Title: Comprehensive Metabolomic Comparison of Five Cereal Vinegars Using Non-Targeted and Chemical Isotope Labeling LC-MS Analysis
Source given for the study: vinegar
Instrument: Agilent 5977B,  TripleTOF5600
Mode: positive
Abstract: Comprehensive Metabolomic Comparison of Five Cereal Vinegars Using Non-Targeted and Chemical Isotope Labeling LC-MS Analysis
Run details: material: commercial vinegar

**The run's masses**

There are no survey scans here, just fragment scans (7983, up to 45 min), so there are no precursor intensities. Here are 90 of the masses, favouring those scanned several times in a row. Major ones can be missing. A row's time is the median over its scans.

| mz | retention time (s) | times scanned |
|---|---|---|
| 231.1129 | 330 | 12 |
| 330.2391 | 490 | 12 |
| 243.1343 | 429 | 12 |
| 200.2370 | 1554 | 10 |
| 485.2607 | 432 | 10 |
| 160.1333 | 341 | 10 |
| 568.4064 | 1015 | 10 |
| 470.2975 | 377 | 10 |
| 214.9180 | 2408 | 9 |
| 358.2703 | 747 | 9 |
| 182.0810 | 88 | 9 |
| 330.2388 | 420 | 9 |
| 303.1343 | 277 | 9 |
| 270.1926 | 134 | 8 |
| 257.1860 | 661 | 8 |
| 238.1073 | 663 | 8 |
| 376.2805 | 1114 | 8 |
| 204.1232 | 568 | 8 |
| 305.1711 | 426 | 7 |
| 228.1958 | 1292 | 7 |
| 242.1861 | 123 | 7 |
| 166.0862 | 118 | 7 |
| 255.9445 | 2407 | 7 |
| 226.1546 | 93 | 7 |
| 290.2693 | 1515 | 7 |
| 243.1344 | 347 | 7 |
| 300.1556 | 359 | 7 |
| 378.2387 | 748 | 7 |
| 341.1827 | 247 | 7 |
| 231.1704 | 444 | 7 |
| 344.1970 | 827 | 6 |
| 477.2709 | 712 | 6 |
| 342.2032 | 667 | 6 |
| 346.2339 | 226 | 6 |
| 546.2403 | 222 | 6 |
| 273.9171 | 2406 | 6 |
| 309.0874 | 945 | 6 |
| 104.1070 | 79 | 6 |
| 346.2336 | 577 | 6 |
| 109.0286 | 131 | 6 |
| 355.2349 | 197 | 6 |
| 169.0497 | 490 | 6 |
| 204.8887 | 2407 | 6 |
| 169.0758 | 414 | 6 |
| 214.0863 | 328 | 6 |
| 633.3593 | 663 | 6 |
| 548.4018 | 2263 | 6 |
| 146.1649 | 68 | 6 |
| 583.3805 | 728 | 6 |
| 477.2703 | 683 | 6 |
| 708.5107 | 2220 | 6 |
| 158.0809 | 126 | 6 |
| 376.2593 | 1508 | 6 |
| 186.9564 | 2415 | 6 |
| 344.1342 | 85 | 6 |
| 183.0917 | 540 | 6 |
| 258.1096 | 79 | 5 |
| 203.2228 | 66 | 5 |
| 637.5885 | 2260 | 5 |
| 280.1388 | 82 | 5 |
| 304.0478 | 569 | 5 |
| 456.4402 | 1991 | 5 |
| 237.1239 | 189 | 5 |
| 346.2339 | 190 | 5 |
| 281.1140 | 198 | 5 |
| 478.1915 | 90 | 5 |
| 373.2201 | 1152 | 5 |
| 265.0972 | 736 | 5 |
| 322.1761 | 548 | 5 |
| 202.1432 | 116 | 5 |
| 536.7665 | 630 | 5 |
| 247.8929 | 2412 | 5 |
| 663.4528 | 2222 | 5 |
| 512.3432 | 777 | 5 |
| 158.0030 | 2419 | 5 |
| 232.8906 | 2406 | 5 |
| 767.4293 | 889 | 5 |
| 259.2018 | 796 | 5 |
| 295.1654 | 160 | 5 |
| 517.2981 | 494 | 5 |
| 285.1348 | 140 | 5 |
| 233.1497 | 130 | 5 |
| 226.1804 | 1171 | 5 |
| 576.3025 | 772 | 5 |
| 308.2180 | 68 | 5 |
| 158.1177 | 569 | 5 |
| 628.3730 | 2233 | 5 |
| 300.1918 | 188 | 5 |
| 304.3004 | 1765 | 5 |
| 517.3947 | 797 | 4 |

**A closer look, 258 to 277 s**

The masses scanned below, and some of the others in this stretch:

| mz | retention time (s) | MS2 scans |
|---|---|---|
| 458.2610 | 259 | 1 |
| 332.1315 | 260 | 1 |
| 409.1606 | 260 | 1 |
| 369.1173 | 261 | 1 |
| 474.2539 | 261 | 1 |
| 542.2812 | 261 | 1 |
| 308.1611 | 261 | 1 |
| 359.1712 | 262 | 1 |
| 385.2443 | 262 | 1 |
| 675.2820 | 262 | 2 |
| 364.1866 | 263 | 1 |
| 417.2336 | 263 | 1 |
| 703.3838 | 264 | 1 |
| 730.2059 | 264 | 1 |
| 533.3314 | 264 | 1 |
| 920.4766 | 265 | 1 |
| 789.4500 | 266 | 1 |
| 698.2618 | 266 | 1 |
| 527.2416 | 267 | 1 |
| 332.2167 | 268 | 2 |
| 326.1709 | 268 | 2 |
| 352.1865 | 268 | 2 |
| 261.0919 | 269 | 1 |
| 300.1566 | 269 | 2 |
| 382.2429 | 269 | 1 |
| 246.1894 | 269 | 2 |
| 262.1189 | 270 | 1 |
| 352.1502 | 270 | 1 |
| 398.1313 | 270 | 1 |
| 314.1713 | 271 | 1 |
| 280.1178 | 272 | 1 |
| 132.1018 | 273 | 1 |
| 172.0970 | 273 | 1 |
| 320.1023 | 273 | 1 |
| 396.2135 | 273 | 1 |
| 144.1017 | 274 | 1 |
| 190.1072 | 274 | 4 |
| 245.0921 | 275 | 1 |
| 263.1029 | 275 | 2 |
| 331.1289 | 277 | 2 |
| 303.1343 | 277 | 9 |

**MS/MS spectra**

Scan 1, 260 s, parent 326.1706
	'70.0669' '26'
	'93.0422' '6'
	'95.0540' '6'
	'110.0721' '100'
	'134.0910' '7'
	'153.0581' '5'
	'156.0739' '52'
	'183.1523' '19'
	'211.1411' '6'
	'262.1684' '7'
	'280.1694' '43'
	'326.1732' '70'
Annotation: Tentative composition C15H24N3O5+. Another ion of the same compound would help confirm this.

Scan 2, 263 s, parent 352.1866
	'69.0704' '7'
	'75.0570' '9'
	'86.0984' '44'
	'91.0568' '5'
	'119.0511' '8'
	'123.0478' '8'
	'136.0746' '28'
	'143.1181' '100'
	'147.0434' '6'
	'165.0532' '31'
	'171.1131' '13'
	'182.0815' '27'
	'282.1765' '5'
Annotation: C17H26N3O5+; most likely C17H25N3O5 as [M+H]+. No structure assigned.
Candidates for C17H25N3O5 [M+H]+, with the chance of each:
- 0.20 Gly-Leu-Tyr, CC(C)CC(NC(=O)CN)C(=O)NC(Cc1ccc(O)cc1)C(=O)O
- 0.12 Gly-Ile-Tyr, CCC(C)C(NC(=O)CN)C(=O)NC(Cc1ccc(O)cc1)C(=O)O
- 0.68 none of these
Fragment ions:
- m/z 182.0815 C9H12NO3+
- m/z 171.1131 C8H15N2O2+
- m/z 165.0532 C7H7N3O2+•
- m/z 147.0434 C9H7O2+
- m/z 143.1181 C7H15N2O+
- m/z 69.0704 C5H9+

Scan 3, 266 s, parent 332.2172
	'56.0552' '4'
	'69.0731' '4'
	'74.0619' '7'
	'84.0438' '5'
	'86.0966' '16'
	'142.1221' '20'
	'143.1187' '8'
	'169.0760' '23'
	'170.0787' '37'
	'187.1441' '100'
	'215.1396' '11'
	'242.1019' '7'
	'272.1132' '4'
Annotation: C15H30N3O5+; most likely C15H29N3O5 as [M+H]+. No structure assigned. This scan alone may not settle the call.
Candidates for C15H29N3O5 [M+H]+, with the chance of each:
- 0.13 Thr-Leu-Val, CC(C)CC(NC(=O)C(N)C(C)O)C(=O)NC(C(=O)O)C(C)C
- 0.09 Thr-Ile-Val, CCC(C)C(NC(=O)C(N)C(C)O)C(=O)NC(C(=O)O)C(C)C
- 0.78 none of these
Fragment ions:
- m/z 215.1396 C10H19N2O3+
- m/z 187.1441 C9H19N2O2+
- m/z 170.0787 C3H12N3O5+
- m/z 169.0760 C11H9N2+
- m/z 143.1187 C7H15N2O+
- m/z 142.1221 C8H16NO+
- m/z 86.0966 C5H12N+
- m/z 84.0438 C4H6NO+

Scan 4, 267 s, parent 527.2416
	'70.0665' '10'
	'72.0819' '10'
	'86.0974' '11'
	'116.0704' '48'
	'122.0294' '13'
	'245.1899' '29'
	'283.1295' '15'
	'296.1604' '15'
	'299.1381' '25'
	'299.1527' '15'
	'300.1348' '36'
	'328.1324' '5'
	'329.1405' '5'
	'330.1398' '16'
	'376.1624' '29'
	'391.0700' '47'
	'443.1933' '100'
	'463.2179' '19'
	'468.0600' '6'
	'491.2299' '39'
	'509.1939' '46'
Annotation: By mass alone: 116.0704 C5H10NO2+, 86.0974 C5H12N+, 72.0819 C4H10N+.

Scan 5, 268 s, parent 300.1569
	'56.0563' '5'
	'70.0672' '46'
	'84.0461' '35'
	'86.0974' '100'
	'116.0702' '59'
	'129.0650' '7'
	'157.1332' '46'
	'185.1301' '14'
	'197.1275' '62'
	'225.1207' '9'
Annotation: C13H22N3O5+; most likely C13H21N3O5 as [M+H]+. No structure assigned.
Fragment ions:
- m/z 197.1275 C10H17N2O2+
- m/z 185.1301 C9H17N2O2+
- m/z 157.1332 C8H17N2O+
- m/z 129.0650 C5H9N2O2+
- m/z 116.0702 C5H10NO2+
- m/z 86.0974 C5H12N+

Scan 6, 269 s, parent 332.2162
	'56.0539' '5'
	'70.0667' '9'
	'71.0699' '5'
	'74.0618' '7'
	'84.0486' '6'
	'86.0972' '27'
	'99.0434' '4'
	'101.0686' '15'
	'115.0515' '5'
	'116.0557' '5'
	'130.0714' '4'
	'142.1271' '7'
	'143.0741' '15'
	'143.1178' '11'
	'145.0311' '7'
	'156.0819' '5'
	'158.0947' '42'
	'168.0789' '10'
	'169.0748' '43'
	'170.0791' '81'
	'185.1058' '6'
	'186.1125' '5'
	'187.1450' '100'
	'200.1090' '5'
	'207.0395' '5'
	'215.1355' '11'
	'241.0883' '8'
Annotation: C15H30N3O5+; most likely C15H29N3O5 as [M+H]+. No structure assigned. This scan alone may not settle the call.
Candidates for C15H29N3O5 [M+H]+, with the chance of each:
- 0.12 Thr-Leu-Val, CC(C)CC(NC(=O)C(N)C(C)O)C(=O)NC(C(=O)O)C(C)C
- 0.08 Thr-Ile-Val, CCC(C)C(NC(=O)C(N)C(C)O)C(=O)NC(C(=O)O)C(C)C
- 0.80 none of these
Fragment ions:
- m/z 187.1450 C9H19N2O2+
- m/z 186.1125 C9H16NO3+
- m/z 169.0748 C8H11NO3+•
- m/z 168.0789 C9H12O3+•
- m/z 156.0819 C11H10N+
- m/z 143.1178 C7H15N2O+
- m/z 143.0741 C10H9N+•
- m/z 115.0515 C4H7N2O2+
- m/z 99.0434 C5H7O2+
- m/z 86.0972 C5H12N+

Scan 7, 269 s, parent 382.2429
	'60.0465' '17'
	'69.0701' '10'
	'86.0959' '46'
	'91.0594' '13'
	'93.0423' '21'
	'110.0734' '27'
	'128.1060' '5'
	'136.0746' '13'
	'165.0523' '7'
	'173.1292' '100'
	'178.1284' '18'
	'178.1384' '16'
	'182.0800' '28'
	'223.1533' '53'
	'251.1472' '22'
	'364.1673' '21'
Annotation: Tentatively CCC(C)C(NC(=O)C(NC(=O)C(N)Cc1cnc[nH]1)C(C)CC)C(=O)O or a related isomer (C18H31N5O4, [M+H]+). Class: Polypeptides.
Candidates for C18H31N5O4 [M+H]+, with the chance of each:
- 0.06 CCC(C)C(NC(=O)C(NC(=O)C(N)Cc1cnc[nH]1)C(C)CC)C(=O)O
- 0.05 CC(C)CC(NC(=O)C(CC(C)C)NC(=O)C(N)Cc1cnc[nH]1)C(=O)O
- 0.04 CCC(C)C(NC(=O)C(CC(C)C)NC(=O)C(N)Cc1cnc[nH]1)C(=O)O
- 0.04 CCC(C)C(NC(=O)C(N)Cc1cnc[nH]1)C(=O)NC(CC(C)C)C(=O)O
- 0.81 none of these
Fragment ions:
- m/z 182.0800 C7H10N4O2+•
- m/z 173.1292 C8H17N2O2+
- m/z 136.0746 C6H8N4+•
- m/z 86.0959 C5H12N+
- m/z 69.0701 C5H9+

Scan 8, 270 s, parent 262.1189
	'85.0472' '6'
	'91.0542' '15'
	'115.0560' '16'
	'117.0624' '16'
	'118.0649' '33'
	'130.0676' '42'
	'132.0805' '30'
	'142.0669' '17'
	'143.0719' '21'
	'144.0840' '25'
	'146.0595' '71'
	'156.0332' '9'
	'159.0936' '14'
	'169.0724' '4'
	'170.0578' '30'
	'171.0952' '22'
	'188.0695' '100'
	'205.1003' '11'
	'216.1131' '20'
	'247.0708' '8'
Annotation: Tentatively Glycyl-tryptophan, NCC(=O)NC(Cc1c[nH]c2ccccc12)C(=O)O or a related isomer (C13H15N3O3, [M+H]+). Class: Carboxylic acids and derivatives. This scan alone may not settle the call.
Fragment ions:
- m/z 216.1131 C12H14N3O+
- m/z 188.0695 C11H10NO2+
- m/z 146.0595 C9H8NO+
- m/z 132.0805 C9H10N+
- m/z 118.0649 C8H8N+
- m/z 91.0542 C7H7+

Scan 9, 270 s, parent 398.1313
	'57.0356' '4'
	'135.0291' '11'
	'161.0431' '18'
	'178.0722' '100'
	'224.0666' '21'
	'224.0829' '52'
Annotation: Unassigned.

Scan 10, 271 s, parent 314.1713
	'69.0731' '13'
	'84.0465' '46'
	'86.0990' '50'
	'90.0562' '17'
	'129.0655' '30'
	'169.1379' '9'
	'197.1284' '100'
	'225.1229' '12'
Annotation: Composition C14H24N3O5+; not identified further.
Fragment ions:
- m/z 225.1229 C11H17N2O3+
- m/z 197.1284 C10H17N2O2+
- m/z 129.0655 C5H9N2O2+
- m/z 90.0562 C3H8NO2+

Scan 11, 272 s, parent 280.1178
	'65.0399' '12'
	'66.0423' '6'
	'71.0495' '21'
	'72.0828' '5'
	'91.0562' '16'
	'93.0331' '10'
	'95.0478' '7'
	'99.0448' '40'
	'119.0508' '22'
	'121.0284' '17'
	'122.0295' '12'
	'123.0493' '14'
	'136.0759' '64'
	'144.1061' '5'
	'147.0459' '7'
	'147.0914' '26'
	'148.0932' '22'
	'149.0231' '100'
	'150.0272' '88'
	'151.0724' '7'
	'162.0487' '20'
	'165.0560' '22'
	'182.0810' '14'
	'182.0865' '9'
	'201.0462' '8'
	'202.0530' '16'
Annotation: By mass alone: 147.0914 C9H11N2+, 99.0448 C5H7O2+, 65.0399 C5H5+.

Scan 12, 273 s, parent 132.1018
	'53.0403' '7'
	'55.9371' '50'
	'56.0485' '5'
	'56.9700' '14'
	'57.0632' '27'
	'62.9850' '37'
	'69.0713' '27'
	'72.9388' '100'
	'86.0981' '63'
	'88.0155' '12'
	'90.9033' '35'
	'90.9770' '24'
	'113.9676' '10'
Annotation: Composition C6H14NO2+; not identified further. Possibly formed in the source. Some main peaks are unassigned, so the spectrum may be mixed.

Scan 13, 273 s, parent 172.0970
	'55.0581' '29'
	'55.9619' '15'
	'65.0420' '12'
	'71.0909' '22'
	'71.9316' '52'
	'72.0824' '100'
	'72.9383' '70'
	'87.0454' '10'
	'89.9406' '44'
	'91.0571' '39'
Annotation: Tentative composition C8H14NO3+. Some main peaks are unassigned, so the spectrum may be mixed.

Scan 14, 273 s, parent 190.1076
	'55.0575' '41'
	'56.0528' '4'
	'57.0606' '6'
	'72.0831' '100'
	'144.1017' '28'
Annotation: Tentative composition C8H16NO4+. Another ion of the same compound would help confirm this. Some main peaks are unassigned, so the spectrum may be mixed.

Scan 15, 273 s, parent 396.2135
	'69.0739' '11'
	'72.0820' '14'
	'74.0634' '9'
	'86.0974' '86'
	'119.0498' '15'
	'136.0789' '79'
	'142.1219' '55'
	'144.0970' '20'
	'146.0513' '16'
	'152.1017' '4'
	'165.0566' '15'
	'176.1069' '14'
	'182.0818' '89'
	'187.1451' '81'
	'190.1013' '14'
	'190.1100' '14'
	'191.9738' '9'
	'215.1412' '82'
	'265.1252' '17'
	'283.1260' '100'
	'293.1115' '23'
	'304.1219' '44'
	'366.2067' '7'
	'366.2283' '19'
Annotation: Composition C19H30N3O6+; not identified further. Class: Polypeptides.
Fragment ions:
- m/z 215.1412 C13H17N3+•
- m/z 190.1100 C11H14N2O+•
- m/z 187.1451 C9H19N2O2+
- m/z 182.0818 C9H12NO3+
- m/z 176.1069 C11H14NO+
- m/z 165.0566 C12H7N+•
- m/z 142.1219 C8H16NO+
- m/z 119.0498 C8H7O+
- m/z 86.0974 C5H12N+
- m/z 72.0820 C4H10N+

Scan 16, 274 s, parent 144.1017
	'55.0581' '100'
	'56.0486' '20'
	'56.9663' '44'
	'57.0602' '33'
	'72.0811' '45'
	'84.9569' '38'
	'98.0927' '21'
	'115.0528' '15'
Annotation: Composition C7H14NO2+; not identified further. Some main peaks are unassigned, so the spectrum may be mixed.

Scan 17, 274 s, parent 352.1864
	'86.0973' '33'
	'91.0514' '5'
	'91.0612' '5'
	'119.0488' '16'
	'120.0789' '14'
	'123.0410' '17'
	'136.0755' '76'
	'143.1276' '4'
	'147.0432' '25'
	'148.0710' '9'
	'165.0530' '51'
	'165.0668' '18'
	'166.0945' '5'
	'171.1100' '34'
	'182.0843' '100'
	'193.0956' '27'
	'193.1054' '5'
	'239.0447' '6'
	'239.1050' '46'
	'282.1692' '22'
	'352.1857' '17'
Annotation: C17H26N3O5+; most likely C17H25N3O5 as [M+H]+. No structure assigned. Class: Polypeptides.
Candidates for C17H25N3O5 [M+H]+, with the chance of each:
- 0.51 Leu-Gly-Tyr, CC(C)CC(N)C(=O)NCC(=O)NC(Cc1ccc(O)cc1)C(=O)O
- 0.07 Ile-Gly-Tyr, CCC(C)C(N)C(=O)NCC(=O)NC(Cc1ccc(O)cc1)C(=O)O
- 0.04 Gly-Leu-Tyr, CC(C)CC(NC(=O)CN)C(=O)NC(Cc1ccc(O)cc1)C(=O)O
- 0.38 none of these
Fragment ions:
- m/z 352.1857 C17H26N3O5+ precursor
- m/z 282.1692 C15H24NO4+
- m/z 239.1050 C14H13N3O+•
- m/z 182.0843 C12H10N2+•
- m/z 165.0668 C8H9N2O2+
- m/z 165.0530 C7H7N3O2+•
- m/z 148.0710 C4H10N3O3+
- m/z 136.0755 C8H10NO+
- m/z 123.0410 C2H7N2O4+
- m/z 119.0488 C8H7O+
- m/z 91.0514 C2H7N2O2+
- m/z 86.0973 C5H12N+

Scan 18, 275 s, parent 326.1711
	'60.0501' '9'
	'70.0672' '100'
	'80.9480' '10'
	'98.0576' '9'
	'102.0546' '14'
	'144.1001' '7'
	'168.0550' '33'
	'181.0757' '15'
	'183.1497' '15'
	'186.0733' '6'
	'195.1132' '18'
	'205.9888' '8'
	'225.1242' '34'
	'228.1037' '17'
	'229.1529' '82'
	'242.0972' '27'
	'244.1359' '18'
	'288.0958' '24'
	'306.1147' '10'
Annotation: Composition C15H24N3O5+; not identified further. Another ion of the same compound would help confirm this.

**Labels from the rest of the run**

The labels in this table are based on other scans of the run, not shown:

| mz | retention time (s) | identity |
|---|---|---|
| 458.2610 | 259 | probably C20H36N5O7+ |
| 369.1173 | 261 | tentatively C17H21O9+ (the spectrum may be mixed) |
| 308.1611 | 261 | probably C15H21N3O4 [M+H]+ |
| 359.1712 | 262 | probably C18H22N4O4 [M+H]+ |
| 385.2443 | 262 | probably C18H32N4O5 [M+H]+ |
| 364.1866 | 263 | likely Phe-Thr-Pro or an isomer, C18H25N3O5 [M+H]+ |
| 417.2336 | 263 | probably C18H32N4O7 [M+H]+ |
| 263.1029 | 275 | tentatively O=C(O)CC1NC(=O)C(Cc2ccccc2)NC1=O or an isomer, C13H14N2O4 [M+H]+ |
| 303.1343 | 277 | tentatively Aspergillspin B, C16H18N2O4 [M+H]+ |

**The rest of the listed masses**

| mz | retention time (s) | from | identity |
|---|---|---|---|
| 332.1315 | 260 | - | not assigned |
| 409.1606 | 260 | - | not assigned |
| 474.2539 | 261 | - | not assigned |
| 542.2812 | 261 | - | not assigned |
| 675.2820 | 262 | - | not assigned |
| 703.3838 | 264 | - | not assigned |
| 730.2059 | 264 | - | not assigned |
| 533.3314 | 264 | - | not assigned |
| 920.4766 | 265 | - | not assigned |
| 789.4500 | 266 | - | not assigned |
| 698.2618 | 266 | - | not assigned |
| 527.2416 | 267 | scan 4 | not assigned |
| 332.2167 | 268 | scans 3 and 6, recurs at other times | probably C15H29N3O5 [M+H]+ (perhaps background, or a peak's tail) |
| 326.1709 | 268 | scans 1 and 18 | tentatively C15H24N3O5+ |
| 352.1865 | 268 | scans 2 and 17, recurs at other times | probably C17H25N3O5 [M+H]+ (perhaps background, or a peak's tail) |
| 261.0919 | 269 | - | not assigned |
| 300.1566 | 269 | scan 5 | probably C13H21N3O5 [M+H]+ |
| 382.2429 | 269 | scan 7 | tentatively CCC(C)C(NC(=O)C(NC(=O)C(N)Cc1cnc[nH]1)C(C)CC)C(=O)O or an isomer, C18H31N5O4 [M+H]+ |
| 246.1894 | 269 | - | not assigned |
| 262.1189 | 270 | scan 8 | tentatively Glycyl-tryptophan or an isomer, C13H15N3O3 [M+H]+ |
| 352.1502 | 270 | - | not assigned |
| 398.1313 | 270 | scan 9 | not assigned |
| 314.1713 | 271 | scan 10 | C14H24N3O5+ |
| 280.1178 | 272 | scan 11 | not assigned |
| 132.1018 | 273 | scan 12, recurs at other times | probably C6H14NO2+ (the spectrum may be mixed) (perhaps background, or a peak's tail) |
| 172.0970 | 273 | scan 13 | tentatively C8H14NO3+ (the spectrum may be mixed) |
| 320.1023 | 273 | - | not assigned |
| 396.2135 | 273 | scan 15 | C19H30N3O6+ |
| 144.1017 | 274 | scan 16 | probably C7H14NO2+ (the spectrum may be mixed) |
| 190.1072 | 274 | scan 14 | tentatively C8H16NO4+ (the spectrum may be mixed) |
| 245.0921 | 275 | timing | probably [M+H-H2O]+ of the molecule that gives 263.1029 (tentatively O=C(O)CC1NC(=O)C(Cc2ccccc2)NC1=O or an isomer) |
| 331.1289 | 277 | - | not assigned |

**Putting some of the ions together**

- At 275 s, 2 masses probably come from one molecule, tentatively O=C(O)CC1NC(=O)C(Cc2ccccc2)NC1=O or an isomer (C13H14N2O4): 263.1029 [M+H]+ and 245.0921 [M+H-H2O]+.